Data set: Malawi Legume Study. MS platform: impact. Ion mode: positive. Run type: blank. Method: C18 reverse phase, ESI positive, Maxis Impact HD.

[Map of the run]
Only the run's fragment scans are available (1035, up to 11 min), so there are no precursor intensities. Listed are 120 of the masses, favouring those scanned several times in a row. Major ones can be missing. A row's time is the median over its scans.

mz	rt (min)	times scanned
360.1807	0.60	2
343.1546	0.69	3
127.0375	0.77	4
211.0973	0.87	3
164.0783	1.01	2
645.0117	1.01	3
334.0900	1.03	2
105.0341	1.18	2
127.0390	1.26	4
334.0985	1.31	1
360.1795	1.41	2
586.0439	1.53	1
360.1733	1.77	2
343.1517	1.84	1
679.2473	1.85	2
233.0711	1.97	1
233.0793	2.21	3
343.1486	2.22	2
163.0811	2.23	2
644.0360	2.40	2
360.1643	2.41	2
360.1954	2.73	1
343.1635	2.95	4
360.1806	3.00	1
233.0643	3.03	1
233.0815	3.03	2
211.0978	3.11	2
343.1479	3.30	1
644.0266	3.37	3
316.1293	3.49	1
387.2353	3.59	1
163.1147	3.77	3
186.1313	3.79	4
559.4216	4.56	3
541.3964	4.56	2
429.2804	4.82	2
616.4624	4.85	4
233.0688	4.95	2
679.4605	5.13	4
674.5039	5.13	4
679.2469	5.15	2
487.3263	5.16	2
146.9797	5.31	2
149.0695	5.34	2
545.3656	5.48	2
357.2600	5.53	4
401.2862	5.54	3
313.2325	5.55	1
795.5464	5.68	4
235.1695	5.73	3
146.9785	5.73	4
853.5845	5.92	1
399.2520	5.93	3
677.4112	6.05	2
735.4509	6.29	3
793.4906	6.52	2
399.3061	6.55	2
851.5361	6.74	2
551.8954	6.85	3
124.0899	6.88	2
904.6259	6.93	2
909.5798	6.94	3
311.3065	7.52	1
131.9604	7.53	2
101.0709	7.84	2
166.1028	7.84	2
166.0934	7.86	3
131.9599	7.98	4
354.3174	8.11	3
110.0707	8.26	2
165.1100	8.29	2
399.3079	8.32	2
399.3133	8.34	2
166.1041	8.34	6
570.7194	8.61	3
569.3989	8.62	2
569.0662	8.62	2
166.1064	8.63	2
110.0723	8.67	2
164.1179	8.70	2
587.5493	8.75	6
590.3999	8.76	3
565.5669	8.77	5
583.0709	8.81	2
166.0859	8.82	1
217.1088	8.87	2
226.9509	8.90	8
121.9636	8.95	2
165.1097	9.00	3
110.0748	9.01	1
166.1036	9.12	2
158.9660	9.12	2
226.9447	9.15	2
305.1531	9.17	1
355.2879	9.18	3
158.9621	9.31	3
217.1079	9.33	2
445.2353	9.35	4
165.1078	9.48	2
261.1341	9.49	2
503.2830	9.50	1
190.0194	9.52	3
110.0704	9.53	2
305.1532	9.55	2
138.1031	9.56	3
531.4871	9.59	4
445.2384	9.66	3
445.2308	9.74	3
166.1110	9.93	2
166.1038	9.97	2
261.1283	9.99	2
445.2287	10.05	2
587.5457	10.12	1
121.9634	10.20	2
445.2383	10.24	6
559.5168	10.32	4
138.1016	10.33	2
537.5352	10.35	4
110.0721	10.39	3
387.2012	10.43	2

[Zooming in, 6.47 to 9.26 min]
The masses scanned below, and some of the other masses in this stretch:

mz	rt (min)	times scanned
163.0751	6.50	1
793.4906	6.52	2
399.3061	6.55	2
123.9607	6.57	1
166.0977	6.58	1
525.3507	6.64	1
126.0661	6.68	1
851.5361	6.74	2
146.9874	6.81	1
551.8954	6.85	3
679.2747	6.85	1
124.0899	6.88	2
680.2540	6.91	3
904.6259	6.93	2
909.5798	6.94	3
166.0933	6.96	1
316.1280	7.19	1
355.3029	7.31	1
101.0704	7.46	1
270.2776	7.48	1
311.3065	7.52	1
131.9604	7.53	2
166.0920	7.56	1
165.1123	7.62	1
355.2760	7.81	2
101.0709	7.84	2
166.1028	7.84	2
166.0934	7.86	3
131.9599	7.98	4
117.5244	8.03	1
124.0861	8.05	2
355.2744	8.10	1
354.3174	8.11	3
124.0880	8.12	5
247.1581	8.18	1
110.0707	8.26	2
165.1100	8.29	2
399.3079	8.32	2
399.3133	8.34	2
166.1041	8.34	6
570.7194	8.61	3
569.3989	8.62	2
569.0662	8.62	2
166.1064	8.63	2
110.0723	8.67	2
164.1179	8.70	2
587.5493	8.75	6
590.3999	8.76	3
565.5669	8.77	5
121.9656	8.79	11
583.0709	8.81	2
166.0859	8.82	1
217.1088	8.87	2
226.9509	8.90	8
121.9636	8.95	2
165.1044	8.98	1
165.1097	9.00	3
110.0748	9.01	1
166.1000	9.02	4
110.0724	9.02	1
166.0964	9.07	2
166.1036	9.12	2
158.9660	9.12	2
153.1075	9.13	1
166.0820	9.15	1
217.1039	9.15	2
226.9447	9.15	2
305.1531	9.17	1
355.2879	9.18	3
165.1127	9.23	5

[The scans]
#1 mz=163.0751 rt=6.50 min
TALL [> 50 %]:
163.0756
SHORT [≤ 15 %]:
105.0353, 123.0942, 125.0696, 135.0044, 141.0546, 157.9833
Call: Ion C10H11O2+, likely [M+H]+ of C10H10O2; structure open.

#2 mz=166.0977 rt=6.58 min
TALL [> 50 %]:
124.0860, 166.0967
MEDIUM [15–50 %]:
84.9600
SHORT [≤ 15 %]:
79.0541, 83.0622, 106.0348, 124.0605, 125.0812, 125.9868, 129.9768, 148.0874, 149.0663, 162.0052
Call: Ion C8H12N3O+, likely [M+H]+ of C8H11N3O; structure open. (p = 0.95).
Annotated peaks:
  m/z 79.0541 C6H7+
  m/z 124.0860 C6H10N3+
  m/z 148.0874 C8H10N3+
  m/z 166.0967 precursor

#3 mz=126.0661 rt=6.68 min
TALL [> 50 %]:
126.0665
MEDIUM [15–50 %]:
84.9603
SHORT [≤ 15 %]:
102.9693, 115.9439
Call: Ion C5H8N3O+, likely [M+H]+ of C5H7N3O; structure open.

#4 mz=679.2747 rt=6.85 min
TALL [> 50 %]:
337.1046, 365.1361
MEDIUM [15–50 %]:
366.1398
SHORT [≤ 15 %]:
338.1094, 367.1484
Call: Formula candidates: C37H43O12+ 0.34.

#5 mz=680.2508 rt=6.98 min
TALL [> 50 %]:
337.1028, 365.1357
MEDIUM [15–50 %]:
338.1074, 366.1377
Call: Formula candidates: C39H38NO10+ 0.23.

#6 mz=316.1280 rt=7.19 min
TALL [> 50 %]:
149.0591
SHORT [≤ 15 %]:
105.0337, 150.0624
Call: Formula candidates: C16H18N3O4+ 0.23.

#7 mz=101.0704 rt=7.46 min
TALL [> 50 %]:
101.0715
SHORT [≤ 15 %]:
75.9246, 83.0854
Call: Best ion formula, uncertain: C4H9N2O+. A better scan would help confirm this.

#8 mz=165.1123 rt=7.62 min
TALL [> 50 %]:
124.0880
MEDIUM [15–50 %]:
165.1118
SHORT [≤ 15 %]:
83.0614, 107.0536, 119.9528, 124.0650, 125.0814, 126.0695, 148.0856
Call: Composition C8H13N4+; not identified further. (p = 1.00).
Annotated peaks:
  m/z 83.0614 C4H7N2+
  m/z 124.0880 C6H10N3+
  m/z 125.0814 C5H9N4+
  m/z 165.1118 precursor

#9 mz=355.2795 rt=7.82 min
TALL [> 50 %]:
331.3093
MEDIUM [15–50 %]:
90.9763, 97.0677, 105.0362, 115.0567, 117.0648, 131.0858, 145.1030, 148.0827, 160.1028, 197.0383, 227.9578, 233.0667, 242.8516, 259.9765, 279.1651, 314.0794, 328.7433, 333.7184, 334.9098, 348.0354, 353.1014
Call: By mass alone: 131.0858 C10H11+, 117.0648 C4H9N2O2+.

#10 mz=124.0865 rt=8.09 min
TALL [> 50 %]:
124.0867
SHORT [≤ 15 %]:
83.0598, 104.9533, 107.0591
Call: Composition C6H10N3+; not identified further. (p = 1.00).
Annotated peaks:
  m/z 83.0598 C4H7N2+
  m/z 107.0591 C6H7N2+
  m/z 124.0867 precursor

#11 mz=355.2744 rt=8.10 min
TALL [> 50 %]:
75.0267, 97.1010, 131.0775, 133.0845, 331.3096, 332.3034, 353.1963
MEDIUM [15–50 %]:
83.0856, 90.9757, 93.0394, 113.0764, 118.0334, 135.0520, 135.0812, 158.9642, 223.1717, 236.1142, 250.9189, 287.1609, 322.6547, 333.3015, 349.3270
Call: By mass alone: 135.0812 C9H11O+, 97.1010 C7H13+, 83.0856 C6H11+.

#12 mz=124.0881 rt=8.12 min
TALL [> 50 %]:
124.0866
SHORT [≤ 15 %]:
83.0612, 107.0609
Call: Composition C6H10N3+; not identified further. (p = 1.00).
Annotated peaks:
  m/z 83.0612 C4H7N2+
  m/z 107.0609 C6H7N2+
  m/z 124.0866 precursor

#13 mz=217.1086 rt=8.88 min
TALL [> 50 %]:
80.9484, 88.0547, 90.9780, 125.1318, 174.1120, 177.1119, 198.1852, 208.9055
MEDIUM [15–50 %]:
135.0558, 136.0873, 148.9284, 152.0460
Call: Likely inorganic or metal-containing ion. A better scan would help confirm this. (p = 0.77)

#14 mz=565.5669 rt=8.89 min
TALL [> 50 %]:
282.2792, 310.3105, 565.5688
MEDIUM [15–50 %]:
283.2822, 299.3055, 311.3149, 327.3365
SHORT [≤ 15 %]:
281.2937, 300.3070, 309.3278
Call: Likely N-[2-(hexadecanoylamino)ethyl]octadecanamide, CCCCCCCCCCCCCCCCCC(=O)NCCNC(=O)CCCCCCCCCCCCCCC or a close isomer (C36H72N2O2, [M+H]+). (p = 0.72).
Annotated peaks:
  m/z 281.2937 C18H37N2+
  m/z 282.2792 C18H36NO+
  m/z 299.3055 C18H39N2O+
  m/z 309.3278 C20H41N2+
  m/z 310.3105 C20H40NO+
  m/z 327.3365 C20H43N2O+
  m/z 565.5688 precursor

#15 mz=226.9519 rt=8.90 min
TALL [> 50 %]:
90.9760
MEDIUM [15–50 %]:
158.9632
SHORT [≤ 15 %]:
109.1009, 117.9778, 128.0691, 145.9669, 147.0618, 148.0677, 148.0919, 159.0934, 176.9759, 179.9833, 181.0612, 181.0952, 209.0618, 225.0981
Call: Likely salt cluster ion. (p = 0.80)

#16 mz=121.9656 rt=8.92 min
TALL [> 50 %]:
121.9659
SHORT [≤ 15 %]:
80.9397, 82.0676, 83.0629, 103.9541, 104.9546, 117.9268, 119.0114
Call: Likely inorganic or metal-containing ion. A better scan would help confirm this. (p = 0.76)

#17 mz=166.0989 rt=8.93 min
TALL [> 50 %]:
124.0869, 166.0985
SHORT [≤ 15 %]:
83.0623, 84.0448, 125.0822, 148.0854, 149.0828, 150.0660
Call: Best ion formula, uncertain: C8H12N3O+. A better scan would help confirm this. (p = 0.52).
Annotated peaks:
  m/z 84.0448 C4H6NO+
  m/z 124.0869 C6H10N3+
  m/z 150.0660 C7H8N3O+
  m/z 166.0985 precursor

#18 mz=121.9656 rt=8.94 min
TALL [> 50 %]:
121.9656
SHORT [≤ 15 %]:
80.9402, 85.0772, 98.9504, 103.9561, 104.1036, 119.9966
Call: Likely inorganic or metal-containing ion. (p = 0.80)

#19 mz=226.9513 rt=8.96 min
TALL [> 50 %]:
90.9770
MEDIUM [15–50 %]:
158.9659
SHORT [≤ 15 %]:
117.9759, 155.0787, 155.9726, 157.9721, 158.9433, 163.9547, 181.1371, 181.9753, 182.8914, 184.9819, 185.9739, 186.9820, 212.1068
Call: Likely salt cluster ion. (p = 0.80)

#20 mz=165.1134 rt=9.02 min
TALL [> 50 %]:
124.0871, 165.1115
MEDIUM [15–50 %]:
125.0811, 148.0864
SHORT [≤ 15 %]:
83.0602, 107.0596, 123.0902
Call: Formula candidates: C8H13N4+ 0.93. Top candidate: [M+H]+ of C8H12N4. Under C8H13N4+: assigned product ions: 148.0864 C8H10N3+, 125.0811 C5H9N4+, 124.0871 C6H10N3+, 107.0596 C6H7N2+, 83.0602 C4H7N2+. Precursor loses NH3 to 148.0864.

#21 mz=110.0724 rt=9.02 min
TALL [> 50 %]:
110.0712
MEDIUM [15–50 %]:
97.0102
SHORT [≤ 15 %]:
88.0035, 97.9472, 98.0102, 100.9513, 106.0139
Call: Best ion formula, uncertain: C5H8N3+. A better scan would help confirm this.

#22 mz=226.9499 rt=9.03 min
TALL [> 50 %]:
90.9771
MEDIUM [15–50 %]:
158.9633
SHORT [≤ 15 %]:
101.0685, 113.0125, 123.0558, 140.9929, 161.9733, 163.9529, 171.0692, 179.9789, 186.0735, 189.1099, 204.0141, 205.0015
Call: Likely salt cluster ion. A better scan would help confirm this. (p = 0.95)

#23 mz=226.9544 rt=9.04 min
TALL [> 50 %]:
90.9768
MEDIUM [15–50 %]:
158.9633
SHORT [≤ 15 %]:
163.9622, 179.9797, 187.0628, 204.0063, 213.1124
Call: Likely salt cluster ion. (p = 0.97)

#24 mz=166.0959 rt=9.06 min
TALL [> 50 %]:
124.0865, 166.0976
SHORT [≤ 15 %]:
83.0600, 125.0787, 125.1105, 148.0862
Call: Ion C8H12N3O+, likely [M+H]+ of C8H11N3O; structure open. (p = 0.89).
Annotated peaks:
  m/z 83.0600 C4H7N2+
  m/z 124.0865 C6H10N3+
  m/z 148.0862 C8H10N3+
  m/z 166.0976 precursor
Chance of each structure for C8H11N3O [M+H]+:
  CC(=O)Nc1ccc(C)c(N)n1 (in silico) (0.08)
  CC(=O)Nc1cc(C)cc(N)n1 (in silico) (0.04)
  CC(=O)Nc1nc(N)ccc1C (in silico) (0.03)
  other (0.85)

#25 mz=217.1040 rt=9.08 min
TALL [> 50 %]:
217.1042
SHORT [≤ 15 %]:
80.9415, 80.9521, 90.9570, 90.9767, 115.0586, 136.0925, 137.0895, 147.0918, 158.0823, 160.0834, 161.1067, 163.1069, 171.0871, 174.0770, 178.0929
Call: Likely inorganic or metal-containing ion. A better scan would help confirm this. (p = 0.74)

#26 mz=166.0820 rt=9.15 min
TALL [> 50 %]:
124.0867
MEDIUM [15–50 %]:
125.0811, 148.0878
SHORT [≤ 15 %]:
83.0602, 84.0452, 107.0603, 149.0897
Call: Unassigned.

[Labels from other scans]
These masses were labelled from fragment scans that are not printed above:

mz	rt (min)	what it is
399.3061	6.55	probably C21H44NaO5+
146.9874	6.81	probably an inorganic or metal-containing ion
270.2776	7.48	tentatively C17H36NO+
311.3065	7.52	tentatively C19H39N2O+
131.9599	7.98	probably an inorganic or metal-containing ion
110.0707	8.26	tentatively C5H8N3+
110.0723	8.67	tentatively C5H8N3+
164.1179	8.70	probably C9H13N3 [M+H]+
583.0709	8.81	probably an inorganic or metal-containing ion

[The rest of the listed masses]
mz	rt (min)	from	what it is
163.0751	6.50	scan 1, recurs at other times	probably C10H10O2 [M+H]+ (perhaps background, or a peak's tail)
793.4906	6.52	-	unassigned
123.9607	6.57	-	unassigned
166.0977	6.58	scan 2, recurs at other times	probably C8H11N3O [M+H]+ (perhaps background, or a peak's tail)
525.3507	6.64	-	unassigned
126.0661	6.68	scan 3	probably C5H7N3O [M+H]+
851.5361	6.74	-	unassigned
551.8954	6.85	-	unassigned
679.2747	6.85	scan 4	unassigned
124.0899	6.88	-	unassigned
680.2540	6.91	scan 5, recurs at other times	unassigned (perhaps background, or a peak's tail)
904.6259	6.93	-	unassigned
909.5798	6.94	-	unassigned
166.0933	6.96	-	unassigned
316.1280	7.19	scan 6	unassigned
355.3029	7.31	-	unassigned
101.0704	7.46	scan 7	tentatively C4H9N2O+
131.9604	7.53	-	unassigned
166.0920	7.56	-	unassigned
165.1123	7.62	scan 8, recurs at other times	C8H13N4+ (perhaps background, or a peak's tail)
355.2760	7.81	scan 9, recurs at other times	unassigned (perhaps background, or a peak's tail)
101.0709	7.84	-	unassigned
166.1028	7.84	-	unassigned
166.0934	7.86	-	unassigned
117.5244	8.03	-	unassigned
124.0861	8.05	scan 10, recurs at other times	C6H10N3+ (perhaps background, or a peak's tail)
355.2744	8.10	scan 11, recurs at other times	unassigned (perhaps background, or a peak's tail)
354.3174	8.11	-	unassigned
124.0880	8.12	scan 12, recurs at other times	C6H10N3+ (perhaps background, or a peak's tail)
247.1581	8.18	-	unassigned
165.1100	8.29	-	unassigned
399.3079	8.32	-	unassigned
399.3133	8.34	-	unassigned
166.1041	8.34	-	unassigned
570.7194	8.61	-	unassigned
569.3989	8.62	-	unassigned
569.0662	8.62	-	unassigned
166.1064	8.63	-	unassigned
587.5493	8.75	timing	probably [M+Na]+ of the molecule that gives 565.5669 (likely N-[2-(hexadecanoylamino)ethyl]octadecanamide or an isomer), usually a lab contaminant
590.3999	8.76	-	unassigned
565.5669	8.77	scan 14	likely N-[2-(hexadecanoylamino)ethyl]octadecanamide or an isomer, C36H72N2O2 [M+H]+, usually a lab contaminant
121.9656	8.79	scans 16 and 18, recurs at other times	probably an inorganic or metal-containing ion (perhaps background, or a peak's tail)
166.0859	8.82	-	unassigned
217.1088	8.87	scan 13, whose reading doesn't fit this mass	unassigned
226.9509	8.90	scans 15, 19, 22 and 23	probably a salt cluster ion
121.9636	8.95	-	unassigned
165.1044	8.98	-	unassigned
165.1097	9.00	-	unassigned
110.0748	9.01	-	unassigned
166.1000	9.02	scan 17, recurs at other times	tentatively C8H12N3O+ (perhaps background, or a peak's tail)
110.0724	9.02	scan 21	tentatively C5H8N3+
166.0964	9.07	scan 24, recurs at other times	probably C8H11N3O [M+H]+ (perhaps background, or a peak's tail)
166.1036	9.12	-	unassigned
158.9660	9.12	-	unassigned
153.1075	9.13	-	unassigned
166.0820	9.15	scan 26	unassigned
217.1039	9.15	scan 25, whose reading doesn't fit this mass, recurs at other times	unassigned (perhaps background, or a peak's tail)
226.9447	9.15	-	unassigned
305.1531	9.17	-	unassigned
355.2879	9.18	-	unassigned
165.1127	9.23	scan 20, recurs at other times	unassigned (perhaps background, or a peak's tail)

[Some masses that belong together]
- At 8.77 min, 2 masses probably come from one molecule, likely N-[2-(hexadecanoylamino)ethyl]octadecanamide or an isomer (C36H72N2O2), usually a lab contaminant: 565.5669 [M+H]+ and 587.5493 [M+Na]+.